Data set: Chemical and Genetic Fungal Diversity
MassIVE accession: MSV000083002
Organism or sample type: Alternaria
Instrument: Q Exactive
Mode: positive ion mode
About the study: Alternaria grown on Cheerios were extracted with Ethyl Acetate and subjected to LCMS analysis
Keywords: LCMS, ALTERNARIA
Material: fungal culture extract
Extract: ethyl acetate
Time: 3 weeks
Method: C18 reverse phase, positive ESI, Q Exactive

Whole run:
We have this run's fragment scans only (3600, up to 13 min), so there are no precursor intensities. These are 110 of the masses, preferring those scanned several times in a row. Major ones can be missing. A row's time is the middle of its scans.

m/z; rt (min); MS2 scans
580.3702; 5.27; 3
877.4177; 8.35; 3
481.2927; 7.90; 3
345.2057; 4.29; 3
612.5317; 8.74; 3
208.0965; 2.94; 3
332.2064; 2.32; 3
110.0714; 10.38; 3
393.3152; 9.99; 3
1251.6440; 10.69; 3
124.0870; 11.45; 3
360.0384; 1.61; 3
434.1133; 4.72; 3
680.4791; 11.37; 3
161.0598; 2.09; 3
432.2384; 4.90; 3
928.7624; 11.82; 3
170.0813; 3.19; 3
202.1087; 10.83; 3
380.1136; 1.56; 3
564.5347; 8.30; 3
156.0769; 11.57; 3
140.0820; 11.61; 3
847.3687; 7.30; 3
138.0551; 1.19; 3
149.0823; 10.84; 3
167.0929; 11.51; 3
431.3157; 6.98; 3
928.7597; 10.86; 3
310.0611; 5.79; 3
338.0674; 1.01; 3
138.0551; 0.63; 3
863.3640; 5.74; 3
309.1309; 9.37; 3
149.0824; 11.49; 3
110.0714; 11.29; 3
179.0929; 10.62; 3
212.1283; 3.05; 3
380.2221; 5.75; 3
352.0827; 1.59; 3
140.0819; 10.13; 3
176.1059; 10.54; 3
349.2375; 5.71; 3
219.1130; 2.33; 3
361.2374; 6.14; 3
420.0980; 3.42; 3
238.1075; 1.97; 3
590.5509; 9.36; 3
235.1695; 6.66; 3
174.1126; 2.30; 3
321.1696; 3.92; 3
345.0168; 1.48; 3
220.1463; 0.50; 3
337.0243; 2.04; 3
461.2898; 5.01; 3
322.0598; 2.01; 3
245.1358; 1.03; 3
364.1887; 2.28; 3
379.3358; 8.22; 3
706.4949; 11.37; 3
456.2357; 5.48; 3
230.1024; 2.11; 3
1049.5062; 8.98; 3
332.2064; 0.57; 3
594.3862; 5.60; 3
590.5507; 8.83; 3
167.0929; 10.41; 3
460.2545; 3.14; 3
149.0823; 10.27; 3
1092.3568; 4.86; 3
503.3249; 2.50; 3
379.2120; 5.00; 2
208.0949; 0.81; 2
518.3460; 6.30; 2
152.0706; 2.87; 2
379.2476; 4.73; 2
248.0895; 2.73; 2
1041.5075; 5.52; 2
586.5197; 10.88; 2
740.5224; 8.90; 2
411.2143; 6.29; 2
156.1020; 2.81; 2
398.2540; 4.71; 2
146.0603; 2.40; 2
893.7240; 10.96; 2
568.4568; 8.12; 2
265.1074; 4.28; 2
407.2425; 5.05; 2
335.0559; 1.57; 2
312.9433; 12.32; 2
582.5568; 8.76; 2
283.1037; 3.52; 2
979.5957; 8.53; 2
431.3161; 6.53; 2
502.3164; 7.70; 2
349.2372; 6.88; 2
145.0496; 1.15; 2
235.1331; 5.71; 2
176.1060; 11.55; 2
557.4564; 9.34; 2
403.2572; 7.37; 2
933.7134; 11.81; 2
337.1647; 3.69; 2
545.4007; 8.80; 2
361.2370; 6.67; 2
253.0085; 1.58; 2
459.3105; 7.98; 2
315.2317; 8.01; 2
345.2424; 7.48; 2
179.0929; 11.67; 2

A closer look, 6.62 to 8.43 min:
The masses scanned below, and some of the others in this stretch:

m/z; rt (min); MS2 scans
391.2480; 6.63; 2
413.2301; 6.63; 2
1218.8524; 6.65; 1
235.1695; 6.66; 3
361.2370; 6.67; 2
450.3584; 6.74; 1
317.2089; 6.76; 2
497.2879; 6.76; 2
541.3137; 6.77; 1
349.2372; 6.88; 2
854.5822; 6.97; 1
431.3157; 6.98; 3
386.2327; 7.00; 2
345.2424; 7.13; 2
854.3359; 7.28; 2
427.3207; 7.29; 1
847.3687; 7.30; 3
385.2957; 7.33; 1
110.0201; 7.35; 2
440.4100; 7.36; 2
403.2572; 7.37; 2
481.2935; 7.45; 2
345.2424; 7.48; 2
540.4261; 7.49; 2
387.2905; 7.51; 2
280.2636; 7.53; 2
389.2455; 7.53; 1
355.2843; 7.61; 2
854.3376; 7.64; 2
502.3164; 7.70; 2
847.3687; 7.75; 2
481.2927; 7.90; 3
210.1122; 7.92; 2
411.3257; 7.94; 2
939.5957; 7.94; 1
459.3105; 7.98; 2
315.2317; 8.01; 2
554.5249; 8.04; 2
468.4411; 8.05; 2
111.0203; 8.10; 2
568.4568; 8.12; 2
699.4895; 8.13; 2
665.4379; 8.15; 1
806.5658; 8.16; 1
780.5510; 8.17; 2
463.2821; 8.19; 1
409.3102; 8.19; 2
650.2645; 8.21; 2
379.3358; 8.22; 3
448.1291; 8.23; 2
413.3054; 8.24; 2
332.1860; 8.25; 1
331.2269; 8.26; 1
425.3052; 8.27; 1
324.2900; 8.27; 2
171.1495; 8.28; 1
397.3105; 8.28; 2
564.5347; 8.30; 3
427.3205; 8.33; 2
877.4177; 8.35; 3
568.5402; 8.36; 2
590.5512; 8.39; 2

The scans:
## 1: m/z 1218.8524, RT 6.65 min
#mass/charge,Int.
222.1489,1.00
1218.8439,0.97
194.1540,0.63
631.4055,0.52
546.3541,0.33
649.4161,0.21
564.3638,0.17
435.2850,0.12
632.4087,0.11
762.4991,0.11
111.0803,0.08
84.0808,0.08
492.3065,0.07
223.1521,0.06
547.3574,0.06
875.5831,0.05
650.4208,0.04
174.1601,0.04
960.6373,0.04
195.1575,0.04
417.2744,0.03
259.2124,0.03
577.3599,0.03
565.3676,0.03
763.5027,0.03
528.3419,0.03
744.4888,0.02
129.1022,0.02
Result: By mass alone: 111.0803 C7H11O+, 84.0808 C5H10N+. No confident formula. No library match.

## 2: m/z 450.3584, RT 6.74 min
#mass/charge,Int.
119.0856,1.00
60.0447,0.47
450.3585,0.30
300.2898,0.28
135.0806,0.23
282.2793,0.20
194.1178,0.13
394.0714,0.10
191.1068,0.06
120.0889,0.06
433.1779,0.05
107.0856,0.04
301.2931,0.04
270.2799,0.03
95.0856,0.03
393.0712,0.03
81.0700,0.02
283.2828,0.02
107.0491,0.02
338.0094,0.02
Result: Best ion formula, uncertain: C27H48NO4+. This spectrum alone may not be enough to confirm it. Confidence 0.61.
Peaks:
107.0856 C8H11+
119.0856 C9H11+
135.0806 C9H11O+
191.1068 C12H15O2+
194.1178 C11H16NO2+
282.2793 C18H36NO+
300.2898 C18H38NO2+
450.3585 C27H48NO4+ (precursor)

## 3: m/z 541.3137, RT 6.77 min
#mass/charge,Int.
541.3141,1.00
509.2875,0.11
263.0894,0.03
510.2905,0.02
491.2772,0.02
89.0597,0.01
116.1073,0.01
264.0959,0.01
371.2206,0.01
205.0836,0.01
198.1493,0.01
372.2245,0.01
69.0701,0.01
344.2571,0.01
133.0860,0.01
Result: Ion C30H46NaO7+, likely [M+Na]+ of C30H46O7; structure open. Confidence 0.97.
Peaks:
69.0701 C5H9+
205.0836 C10H14NaO3+
263.0894 C12H16NaO5+
509.2875 C29H42NaO6+
541.3141 C30H46NaO7+ (precursor)

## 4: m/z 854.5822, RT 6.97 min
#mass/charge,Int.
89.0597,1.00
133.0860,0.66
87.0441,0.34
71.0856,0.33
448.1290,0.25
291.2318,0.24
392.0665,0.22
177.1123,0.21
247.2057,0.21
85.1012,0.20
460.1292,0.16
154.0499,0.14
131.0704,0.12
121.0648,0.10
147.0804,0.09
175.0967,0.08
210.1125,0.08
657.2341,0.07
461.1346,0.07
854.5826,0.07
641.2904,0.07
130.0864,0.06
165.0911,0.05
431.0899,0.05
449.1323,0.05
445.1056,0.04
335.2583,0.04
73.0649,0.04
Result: Composition C43H84NO15+; not identified further. Confidence 0.93.
Peaks:
71.0856 C5H11+
73.0649 C4H9O+
85.1012 C6H13+
87.0441 C4H7O2+
89.0597 C4H9O2+
121.0648 C8H9O+
131.0704 C6H11O3+
133.0860 C6H13O3+
147.0804 C10H11O+
154.0499 C7H8NO3+
165.0911 C10H13O2+
175.0967 C8H15O4+
177.1123 C8H17O4+
210.1125 C11H16NO3+
247.2057 C17H27O+
291.2318 C19H31O2+
335.2583 C21H35O3+
392.0665 C10H18NO15+
448.1290 C14H26NO15+
460.1292 C15H26NO15+
854.5826 C43H84NO15+ (precursor)

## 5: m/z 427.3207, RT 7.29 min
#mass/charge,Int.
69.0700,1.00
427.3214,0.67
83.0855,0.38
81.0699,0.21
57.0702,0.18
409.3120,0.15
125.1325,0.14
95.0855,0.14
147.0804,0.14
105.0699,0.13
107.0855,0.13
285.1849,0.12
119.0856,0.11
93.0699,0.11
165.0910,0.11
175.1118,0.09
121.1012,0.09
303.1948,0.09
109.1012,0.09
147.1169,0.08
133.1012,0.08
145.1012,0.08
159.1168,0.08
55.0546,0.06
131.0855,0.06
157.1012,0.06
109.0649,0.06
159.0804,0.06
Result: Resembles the [M+H-H2O]+ spectrum of enoxolone (CC1(C(=O)O)CCC2(C)CCC3(C)C(=CC(=O)C4C5(C)CCC(O)C(C)(C)C5CCC43C)C2C1, m/z 453.3363); the precursor differs by -C2H2. Ion formula C28H43O3+. The formula is firmer than the structure.
Peaks:
55.0546 C4H7+
57.0702 C4H9+
69.0700 C5H9+
81.0699 C6H9+
83.0855 C6H11+
93.0699 C7H9+
95.0855 C7H11+
105.0699 C8H9+
107.0855 C8H11+
109.0649 C7H9O+
109.1012 C8H13+
119.0856 C9H11+
121.1012 C9H13+
131.0855 C10H11+
133.1012 C10H13+
145.1012 C11H13+
147.1169 C11H15+
157.1012 C12H13+
159.1168 C12H15+
175.1118 C12H15O+
427.3214 C28H43O3+ (precursor)

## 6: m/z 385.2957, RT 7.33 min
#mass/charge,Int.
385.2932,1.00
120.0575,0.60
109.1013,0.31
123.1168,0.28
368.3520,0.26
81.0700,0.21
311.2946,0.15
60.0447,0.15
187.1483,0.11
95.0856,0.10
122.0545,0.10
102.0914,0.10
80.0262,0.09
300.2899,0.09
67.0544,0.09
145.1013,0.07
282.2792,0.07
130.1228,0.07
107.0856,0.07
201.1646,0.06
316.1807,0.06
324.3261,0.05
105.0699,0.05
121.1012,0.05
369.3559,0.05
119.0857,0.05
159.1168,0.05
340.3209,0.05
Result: Precursor loses C2H2O3 to 311.2946. By mass alone: 159.1168 C12H15+, 145.1013 C11H13+, 130.1228 C7H16NO+, 123.1168 C9H15+, 121.1012 C9H13+, 119.0857 C9H11+, 109.1013 C8H13+, 107.0856 C8H11+, 105.0699 C8H9+, 102.0914 C5H12NO+, 95.0856 C7H11+, 81.0700 C6H9+, 67.0544 C5H7+, 60.0447 C2H6NO+. No confident formula. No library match.

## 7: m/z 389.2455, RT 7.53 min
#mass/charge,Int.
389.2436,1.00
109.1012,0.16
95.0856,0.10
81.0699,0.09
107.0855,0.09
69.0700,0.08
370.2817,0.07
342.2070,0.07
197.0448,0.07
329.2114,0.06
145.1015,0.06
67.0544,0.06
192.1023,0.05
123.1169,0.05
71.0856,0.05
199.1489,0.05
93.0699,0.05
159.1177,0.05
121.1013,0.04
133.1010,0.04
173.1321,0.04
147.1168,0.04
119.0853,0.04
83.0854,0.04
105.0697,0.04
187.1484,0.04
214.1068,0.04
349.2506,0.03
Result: Composition C25H34NaO2+; not identified further. Confidence 0.98. Likely class: Prenol lipids. Another ion of the same compound would help confirm this.
Peaks:
67.0544 C5H7+
69.0700 C5H9+
71.0856 C5H11+
81.0699 C6H9+
83.0854 C6H11+
93.0699 C7H9+
95.0856 C7H11+
105.0697 C8H9+
107.0855 C8H11+
109.1012 C8H13+
119.0853 C9H11+
121.1013 C9H13+
123.1169 C9H15+
133.1010 C10H13+
145.1015 C11H13+
147.1168 C11H15+
159.1177 C12H15+
173.1321 C13H17+
187.1484 C14H19+
199.1489 C15H19+
389.2436 C25H34NaO2+ (precursor)

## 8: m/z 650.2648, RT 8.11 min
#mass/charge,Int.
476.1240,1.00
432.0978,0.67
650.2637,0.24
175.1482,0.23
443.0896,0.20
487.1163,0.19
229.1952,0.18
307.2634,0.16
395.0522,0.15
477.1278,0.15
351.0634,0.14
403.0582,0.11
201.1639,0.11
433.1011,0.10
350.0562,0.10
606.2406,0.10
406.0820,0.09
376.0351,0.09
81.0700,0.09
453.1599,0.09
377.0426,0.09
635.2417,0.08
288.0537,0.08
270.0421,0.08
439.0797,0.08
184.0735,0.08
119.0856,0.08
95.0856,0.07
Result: Best ion formula, uncertain: C34H42NaO11+. What was isolated is the M+1 isotope of that ion.

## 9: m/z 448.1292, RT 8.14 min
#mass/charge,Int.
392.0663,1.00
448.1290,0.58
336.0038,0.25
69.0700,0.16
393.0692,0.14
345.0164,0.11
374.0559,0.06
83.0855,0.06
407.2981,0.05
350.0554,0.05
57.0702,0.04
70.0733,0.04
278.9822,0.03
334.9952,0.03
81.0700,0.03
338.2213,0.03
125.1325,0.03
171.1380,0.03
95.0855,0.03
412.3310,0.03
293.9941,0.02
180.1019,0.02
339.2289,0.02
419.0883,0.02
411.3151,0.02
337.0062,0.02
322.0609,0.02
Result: Precursor loses C4H8 to 392.0663. By mass alone: 83.0855 C6H11+, 69.0700 C5H9+. Candidate ion formulas, none certain: C18H28NO8P2+ 0.34. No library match.

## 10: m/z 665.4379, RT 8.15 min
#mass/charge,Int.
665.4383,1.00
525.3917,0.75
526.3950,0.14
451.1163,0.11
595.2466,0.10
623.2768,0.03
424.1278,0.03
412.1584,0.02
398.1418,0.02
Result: Composition C39H62NaO7+; not identified further. Another ion of the same compound would help confirm this. Confidence 0.94.
Peaks:
525.3917 C32H54NaO4+
665.4383 C39H62NaO7+ (precursor)

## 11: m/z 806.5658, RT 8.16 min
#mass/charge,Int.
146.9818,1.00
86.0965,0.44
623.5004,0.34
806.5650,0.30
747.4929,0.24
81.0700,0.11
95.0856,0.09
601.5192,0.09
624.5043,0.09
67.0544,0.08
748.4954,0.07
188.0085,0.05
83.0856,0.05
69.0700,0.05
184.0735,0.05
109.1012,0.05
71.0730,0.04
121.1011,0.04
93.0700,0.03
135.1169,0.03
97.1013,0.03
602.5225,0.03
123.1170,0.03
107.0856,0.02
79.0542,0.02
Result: Ion C44H82NNaO8P+, likely [M+Na]+ of C44H82NO8P; structure open. Confidence 0.84. Likely class: Glycerophospholipids.
Peaks:
67.0544 C5H7+
69.0700 C5H9+
81.0700 C6H9+
83.0856 C6H11+
86.0965 C5H12N+
95.0856 C7H11+
109.1012 C8H13+
146.9818 C2H5NaO4P+
188.0085 C4H8NNaO4P+
601.5192 C39H69O4+
747.4929 C41H73NaO8P+
806.5650 C44H82NNaO8P+ (precursor)

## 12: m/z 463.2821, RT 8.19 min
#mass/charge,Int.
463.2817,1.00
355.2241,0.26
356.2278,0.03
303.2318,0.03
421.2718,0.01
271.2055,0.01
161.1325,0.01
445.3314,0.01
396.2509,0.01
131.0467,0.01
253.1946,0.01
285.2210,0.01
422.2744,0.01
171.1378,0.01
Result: Ion C28H40NaO4+, likely [M+Na]+ of C28H40O4; structure open. Confidence 0.73.
Peaks:
161.1325 C12H17+
271.2055 C19H27O+
303.2318 C20H31O2+
355.2241 C21H32NaO3+
421.2718 C26H38NaO3+
463.2817 C28H40NaO4+ (precursor)
Structure candidates for C28H40O4 [M+Na]+, most likely first:
Jiangxienone, CC(C)C(C)C=CC(C)C1CCC2C(=CC(=O)OC3(C)CCC=CC3=O)C(=O)CCC21C, p=48%
something else, p=52%

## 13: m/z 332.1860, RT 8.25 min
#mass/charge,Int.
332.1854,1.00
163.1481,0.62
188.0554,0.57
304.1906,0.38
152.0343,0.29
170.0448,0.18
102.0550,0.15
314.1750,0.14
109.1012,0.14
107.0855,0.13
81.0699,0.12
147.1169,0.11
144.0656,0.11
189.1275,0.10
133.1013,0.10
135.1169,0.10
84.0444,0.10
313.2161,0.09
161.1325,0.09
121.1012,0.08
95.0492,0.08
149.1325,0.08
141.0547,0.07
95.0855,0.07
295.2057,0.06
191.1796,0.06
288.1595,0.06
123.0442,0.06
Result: Composition C19H26NO4+; not identified further. Confidence 1.00.
Peaks:
81.0699 C6H9+
84.0444 C4H6NO+
95.0492 C6H7O+
95.0855 C7H11+
102.0550 C4H8NO2+
107.0855 C8H11+
109.1012 C8H13+
121.1012 C9H13+
123.0442 C7H7O2+
133.1013 C10H13+
135.1169 C10H15+
141.0547 C7H9O3+
144.0656 C6H10NO3+
147.1169 C11H15+
149.1325 C11H17+
152.0343 C7H6NO3+
161.1325 C12H17+
163.1481 C12H19+
170.0448 C7H8NO4+
189.1275 C13H17O+
191.1796 C14H23+
288.1595 C17H22NO3+
304.1906 C18H26NO3+
314.1750 C19H24NO3+
332.1854 C19H26NO4+ (precursor)

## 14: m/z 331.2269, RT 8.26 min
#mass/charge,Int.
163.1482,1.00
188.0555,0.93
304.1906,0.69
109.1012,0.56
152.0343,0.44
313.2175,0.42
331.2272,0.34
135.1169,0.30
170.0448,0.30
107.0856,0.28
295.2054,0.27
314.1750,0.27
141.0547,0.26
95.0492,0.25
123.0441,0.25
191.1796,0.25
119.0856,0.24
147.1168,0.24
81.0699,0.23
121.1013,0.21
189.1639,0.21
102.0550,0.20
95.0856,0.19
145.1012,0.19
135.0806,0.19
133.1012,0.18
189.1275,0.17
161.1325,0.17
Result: Composition C21H31O3+; not identified further. Confidence 0.97.
Peaks:
81.0699 C6H9+
95.0492 C6H7O+
95.0856 C7H11+
107.0856 C8H11+
109.1012 C8H13+
119.0856 C9H11+
121.1013 C9H13+
123.0441 C7H7O2+
133.1012 C10H13+
135.0806 C9H11O+
135.1169 C10H15+
141.0547 C7H9O3+
145.1012 C11H13+
147.1168 C11H15+
161.1325 C12H17+
163.1482 C12H19+
189.1275 C13H17O+
189.1639 C14H21+
191.1796 C14H23+
295.2054 C21H27O+
331.2272 C21H31O3+ (precursor)

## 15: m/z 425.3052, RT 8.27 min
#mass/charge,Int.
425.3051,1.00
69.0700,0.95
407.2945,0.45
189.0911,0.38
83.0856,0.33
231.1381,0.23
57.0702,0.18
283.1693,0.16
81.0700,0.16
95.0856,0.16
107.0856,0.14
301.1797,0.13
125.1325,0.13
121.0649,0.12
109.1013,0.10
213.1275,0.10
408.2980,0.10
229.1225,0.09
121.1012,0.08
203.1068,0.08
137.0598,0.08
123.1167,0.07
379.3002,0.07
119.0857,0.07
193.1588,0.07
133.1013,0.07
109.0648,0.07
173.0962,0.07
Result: Composition C28H41O3+; not identified further. Confidence 1.00.
Peaks:
57.0702 C4H9+
69.0700 C5H9+
81.0700 C6H9+
83.0856 C6H11+
95.0856 C7H11+
107.0856 C8H11+
109.0648 C7H9O+
109.1013 C8H13+
119.0857 C9H11+
121.0649 C8H9O+
121.1012 C9H13+
123.1167 C9H15+
125.1325 C9H17+
133.1013 C10H13+
137.0598 C8H9O2+
173.0962 C12H13O+
189.0911 C12H13O2+
193.1588 C13H21O+
203.1068 C13H15O2+
213.1275 C15H17O+
229.1225 C15H17O2+
231.1381 C15H19O2+
283.1693 C19H23O2+
301.1797 C19H25O3+
379.3002 C27H39O+
407.2945 C28H39O2+
425.3051 C28H41O3+ (precursor)

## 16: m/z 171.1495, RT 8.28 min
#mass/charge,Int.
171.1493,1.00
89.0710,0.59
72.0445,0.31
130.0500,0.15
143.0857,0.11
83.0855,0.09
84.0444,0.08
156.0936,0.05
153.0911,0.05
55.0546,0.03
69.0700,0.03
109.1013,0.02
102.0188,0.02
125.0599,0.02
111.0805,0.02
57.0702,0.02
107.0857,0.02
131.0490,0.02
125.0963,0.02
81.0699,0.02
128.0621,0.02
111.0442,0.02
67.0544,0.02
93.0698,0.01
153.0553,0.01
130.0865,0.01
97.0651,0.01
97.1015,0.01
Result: Ion C9H19N2O+, likely [M+H]+ of C9H18N2O; structure open. Confidence 0.93.
Peaks:
55.0546 C4H7+
69.0700 C5H9+
72.0445 C3H6NO+
83.0855 C6H11+
84.0444 C4H6NO+
89.0710 C3H9N2O+
109.1013 C8H13+
171.1493 C9H19N2O+ (precursor)
Structure candidates for C9H18N2O [M+H]+, most likely first:
3-Cyclohexyl-1,1-dimethylurea, CN(C)C(=O)NC1CCCCC1, p=14%
something else, p=86%

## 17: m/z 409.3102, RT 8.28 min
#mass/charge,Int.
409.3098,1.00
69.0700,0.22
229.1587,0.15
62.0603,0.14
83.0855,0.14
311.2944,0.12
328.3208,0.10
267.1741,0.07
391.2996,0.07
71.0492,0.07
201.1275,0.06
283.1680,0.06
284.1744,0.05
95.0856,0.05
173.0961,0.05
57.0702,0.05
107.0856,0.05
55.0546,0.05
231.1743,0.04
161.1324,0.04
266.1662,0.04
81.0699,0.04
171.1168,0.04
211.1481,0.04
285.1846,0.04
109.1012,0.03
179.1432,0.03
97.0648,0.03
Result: Composition C28H41O2+; not identified further. Confidence 0.94.
Peaks:
55.0546 C4H7+
57.0702 C4H9+
69.0700 C5H9+
71.0492 C4H7O+
81.0699 C6H9+
83.0855 C6H11+
95.0856 C7H11+
97.0648 C6H9O+
107.0856 C8H11+
109.1012 C8H13+
161.1324 C12H17+
171.1168 C13H15+
173.0961 C12H13O+
179.1432 C12H19O+
201.1275 C14H17O+
211.1481 C16H19+
229.1587 C16H21O+
231.1743 C16H23O+
266.1662 C19H22O+•
267.1741 C19H23O+
285.1846 C19H25O2+
391.2996 C28H39O+
409.3098 C28H41O2+ (precursor)

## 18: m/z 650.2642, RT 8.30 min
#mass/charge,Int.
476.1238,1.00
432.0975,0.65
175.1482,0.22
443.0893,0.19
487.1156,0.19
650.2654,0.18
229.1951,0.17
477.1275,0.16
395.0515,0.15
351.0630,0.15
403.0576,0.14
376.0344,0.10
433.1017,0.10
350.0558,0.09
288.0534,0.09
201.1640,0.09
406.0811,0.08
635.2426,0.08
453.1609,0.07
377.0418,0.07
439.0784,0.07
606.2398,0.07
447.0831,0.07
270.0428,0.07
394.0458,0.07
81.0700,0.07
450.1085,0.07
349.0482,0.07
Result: By mass alone: 81.0700 C6H9+. No confident formula. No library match.

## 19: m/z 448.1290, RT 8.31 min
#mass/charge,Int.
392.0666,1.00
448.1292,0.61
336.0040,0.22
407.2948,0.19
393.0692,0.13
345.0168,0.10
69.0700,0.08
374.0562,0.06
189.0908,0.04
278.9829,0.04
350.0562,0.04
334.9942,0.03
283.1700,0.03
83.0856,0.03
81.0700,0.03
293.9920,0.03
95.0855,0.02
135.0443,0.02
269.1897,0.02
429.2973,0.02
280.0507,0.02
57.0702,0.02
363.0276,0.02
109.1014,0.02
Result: Precursor loses C4H8 to 392.0666. Candidate ion formulas, none certain: C18H28NO8P2+ 0.57. Under C18H28NO8P2+: fragments: 392.0666 C14H20NO8P2+, 374.0562 C14H18NO7P2+, 336.0040 C10H12NO8P2+, 189.0908 C12H13O2+, 69.0700 C5H9+. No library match.

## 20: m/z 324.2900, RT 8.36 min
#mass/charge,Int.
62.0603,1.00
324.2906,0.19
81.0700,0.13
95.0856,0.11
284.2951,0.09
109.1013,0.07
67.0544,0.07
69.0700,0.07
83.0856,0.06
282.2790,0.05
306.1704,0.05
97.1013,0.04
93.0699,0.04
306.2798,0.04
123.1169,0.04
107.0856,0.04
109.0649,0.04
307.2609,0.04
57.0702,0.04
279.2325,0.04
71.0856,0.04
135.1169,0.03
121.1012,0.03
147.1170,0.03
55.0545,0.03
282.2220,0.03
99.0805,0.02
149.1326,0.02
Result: [M+H]+ of NAE 18:2, C20H37NO2. Confidence 0.96.
Peaks:
62.0603 C2H8NO+
67.0544 C5H7+
69.0700 C5H9+
81.0700 C6H9+
83.0856 C6H11+
93.0699 C7H9+
95.0856 C7H11+
97.1013 C7H13+
109.1013 C8H13+
282.2790 C18H36NO+
306.2798 C20H36NO+
324.2906 C20H38NO2+ (precursor)

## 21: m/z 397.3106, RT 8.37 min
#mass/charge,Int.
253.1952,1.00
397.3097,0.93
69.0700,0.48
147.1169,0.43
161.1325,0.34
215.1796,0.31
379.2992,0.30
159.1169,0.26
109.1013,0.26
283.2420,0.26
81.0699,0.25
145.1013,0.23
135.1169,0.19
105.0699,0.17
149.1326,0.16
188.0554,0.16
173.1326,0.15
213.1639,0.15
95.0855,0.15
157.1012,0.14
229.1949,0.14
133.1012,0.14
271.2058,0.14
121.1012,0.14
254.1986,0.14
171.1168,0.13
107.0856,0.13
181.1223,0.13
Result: Composition C27H41O2+; not identified further. Confidence 1.00.
Peaks:
69.0700 C5H9+
81.0699 C6H9+
95.0855 C7H11+
105.0699 C8H9+
107.0856 C8H11+
109.1013 C8H13+
121.1012 C9H13+
133.1012 C10H13+
135.1169 C10H15+
145.1013 C11H13+
147.1169 C11H15+
149.1326 C11H17+
157.1012 C12H13+
159.1169 C12H15+
161.1325 C12H17+
171.1168 C13H15+
173.1326 C13H17+
181.1223 C11H17O2+
213.1639 C16H21+
215.1796 C16H23+
229.1949 C17H25+
253.1952 C19H25+
271.2058 C19H27O+
283.2420 C21H31+
379.2992 C27H39O+
397.3097 C27H41O2+ (precursor)

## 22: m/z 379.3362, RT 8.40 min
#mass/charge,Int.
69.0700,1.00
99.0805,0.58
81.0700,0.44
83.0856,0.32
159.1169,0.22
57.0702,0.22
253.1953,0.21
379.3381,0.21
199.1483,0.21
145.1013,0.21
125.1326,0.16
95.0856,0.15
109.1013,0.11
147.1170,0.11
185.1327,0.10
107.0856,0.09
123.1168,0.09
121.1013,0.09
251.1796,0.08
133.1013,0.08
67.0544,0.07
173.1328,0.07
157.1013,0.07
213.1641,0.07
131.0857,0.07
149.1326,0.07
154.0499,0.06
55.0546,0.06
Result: Composition C28H43+; not identified further. Confidence 0.98. Likely class: Steroids and steroid derivatives.
Peaks:
55.0546 C4H7+
57.0702 C4H9+
67.0544 C5H7+
69.0700 C5H9+
81.0700 C6H9+
83.0856 C6H11+
95.0856 C7H11+
107.0856 C8H11+
109.1013 C8H13+
121.1013 C9H13+
123.1168 C9H15+
125.1326 C9H17+
131.0857 C10H11+
133.1013 C10H13+
145.1013 C11H13+
147.1170 C11H15+
149.1326 C11H17+
157.1013 C12H13+
159.1169 C12H15+
173.1328 C13H17+
185.1327 C14H17+
199.1483 C15H19+
213.1641 C16H21+
251.1796 C19H23+
253.1953 C19H25+
379.3381 C28H43+ (precursor)
Structure candidates, most likely first:
Ergosterol, CC(C)C(C)C=CC(C)C1CCC2C3=CC=C4CC(O)CCC4(C)C3CCC21C as [M+H-H2O]+, p=8%
CC(C)C(C)C=CC(C)C1CCC2C3C(O)C=C4CC(O)CCC4(C)C3CCC12C as [M+H-2H2O]+, p=7%
CC1=C(C=CC2=CCCC3(C)C2CCC3C(C)C=CC(C)C(C)C)CC(O)CC1 as [M+H-H2O]+, p=4%
something else, p=81%

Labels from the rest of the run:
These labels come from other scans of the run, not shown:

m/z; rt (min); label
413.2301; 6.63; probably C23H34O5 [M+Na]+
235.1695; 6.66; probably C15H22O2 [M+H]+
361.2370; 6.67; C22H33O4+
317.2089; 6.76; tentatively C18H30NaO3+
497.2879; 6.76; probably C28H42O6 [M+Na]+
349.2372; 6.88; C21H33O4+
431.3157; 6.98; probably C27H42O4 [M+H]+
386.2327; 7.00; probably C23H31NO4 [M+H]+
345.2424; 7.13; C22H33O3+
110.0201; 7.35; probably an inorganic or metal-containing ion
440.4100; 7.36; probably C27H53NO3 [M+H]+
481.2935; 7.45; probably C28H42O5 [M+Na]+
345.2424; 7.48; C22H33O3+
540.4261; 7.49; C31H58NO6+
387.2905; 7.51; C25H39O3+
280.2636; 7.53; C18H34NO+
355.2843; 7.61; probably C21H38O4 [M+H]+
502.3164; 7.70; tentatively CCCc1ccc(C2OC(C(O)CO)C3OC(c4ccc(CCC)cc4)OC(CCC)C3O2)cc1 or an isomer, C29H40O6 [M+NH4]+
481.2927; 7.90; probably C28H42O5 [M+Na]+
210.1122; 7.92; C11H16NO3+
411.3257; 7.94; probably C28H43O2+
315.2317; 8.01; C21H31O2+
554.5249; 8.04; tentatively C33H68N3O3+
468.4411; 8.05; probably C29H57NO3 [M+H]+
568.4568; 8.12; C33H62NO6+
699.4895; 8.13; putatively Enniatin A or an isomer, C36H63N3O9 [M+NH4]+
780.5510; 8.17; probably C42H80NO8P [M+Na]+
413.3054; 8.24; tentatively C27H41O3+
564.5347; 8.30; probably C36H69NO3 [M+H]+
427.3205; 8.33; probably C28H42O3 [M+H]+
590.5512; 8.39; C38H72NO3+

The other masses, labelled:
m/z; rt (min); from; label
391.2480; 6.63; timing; probably [M+H]+ of the molecule that gives 413.2301 (C23H34O5)
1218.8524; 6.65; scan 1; unknown
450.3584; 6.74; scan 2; tentatively C27H48NO4+
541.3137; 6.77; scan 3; probably C30H46O7 [M+Na]+
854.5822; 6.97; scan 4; C43H84NO15+, in a PEG-type series, so probably a contaminant
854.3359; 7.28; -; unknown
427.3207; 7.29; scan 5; C28H43O3+
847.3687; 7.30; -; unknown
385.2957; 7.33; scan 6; unknown
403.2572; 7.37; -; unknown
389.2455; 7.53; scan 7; probably C25H34NaO2+
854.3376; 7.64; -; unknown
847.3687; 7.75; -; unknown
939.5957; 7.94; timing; probably [2M+Na]+ of the molecule that gives 481.2927 (C28H42O5)
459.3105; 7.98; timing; probably [M+H]+ of the molecule that gives 481.2927 (C28H42O5)
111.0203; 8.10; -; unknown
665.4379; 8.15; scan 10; probably C39H62NaO7+
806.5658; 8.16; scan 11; probably C44H82NO8P [M+Na]+
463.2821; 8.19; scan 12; probably C28H40O4 [M+Na]+
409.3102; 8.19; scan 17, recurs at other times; C28H41O2+ (perhaps background, or a peak's tail)
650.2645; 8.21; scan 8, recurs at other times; perhaps an isotope peak of C34H42NaO11+ (perhaps background, or a peak's tail)
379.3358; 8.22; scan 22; C28H43+
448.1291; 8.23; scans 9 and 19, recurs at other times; unknown (perhaps background, or a peak's tail)
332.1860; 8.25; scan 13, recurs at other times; C19H26NO4+ (perhaps background, or a peak's tail)
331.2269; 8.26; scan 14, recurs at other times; C21H31O3+ (perhaps background, or a peak's tail)
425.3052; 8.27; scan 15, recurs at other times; C28H41O3+ (perhaps background, or a peak's tail)
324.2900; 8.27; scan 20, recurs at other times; NAE 18:2, C20H37NO2 [M+H]+ (perhaps background, or a peak's tail)
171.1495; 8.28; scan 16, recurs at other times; probably C9H18N2O [M+H]+ (perhaps background, or a peak's tail)
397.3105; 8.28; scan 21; C27H41O2+
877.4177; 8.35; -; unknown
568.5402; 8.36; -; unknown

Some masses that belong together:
- At 6.63 min, 2 masses probably come from one molecule, C23H34O5: 413.2301 [M+Na]+ and 391.2480 [M+H]+.
- At 7.90 min, 3 masses probably come from one molecule, C28H42O5: 481.2927 [M+Na]+, 459.3105 [M+H]+ and 939.5957 [2M+Na]+.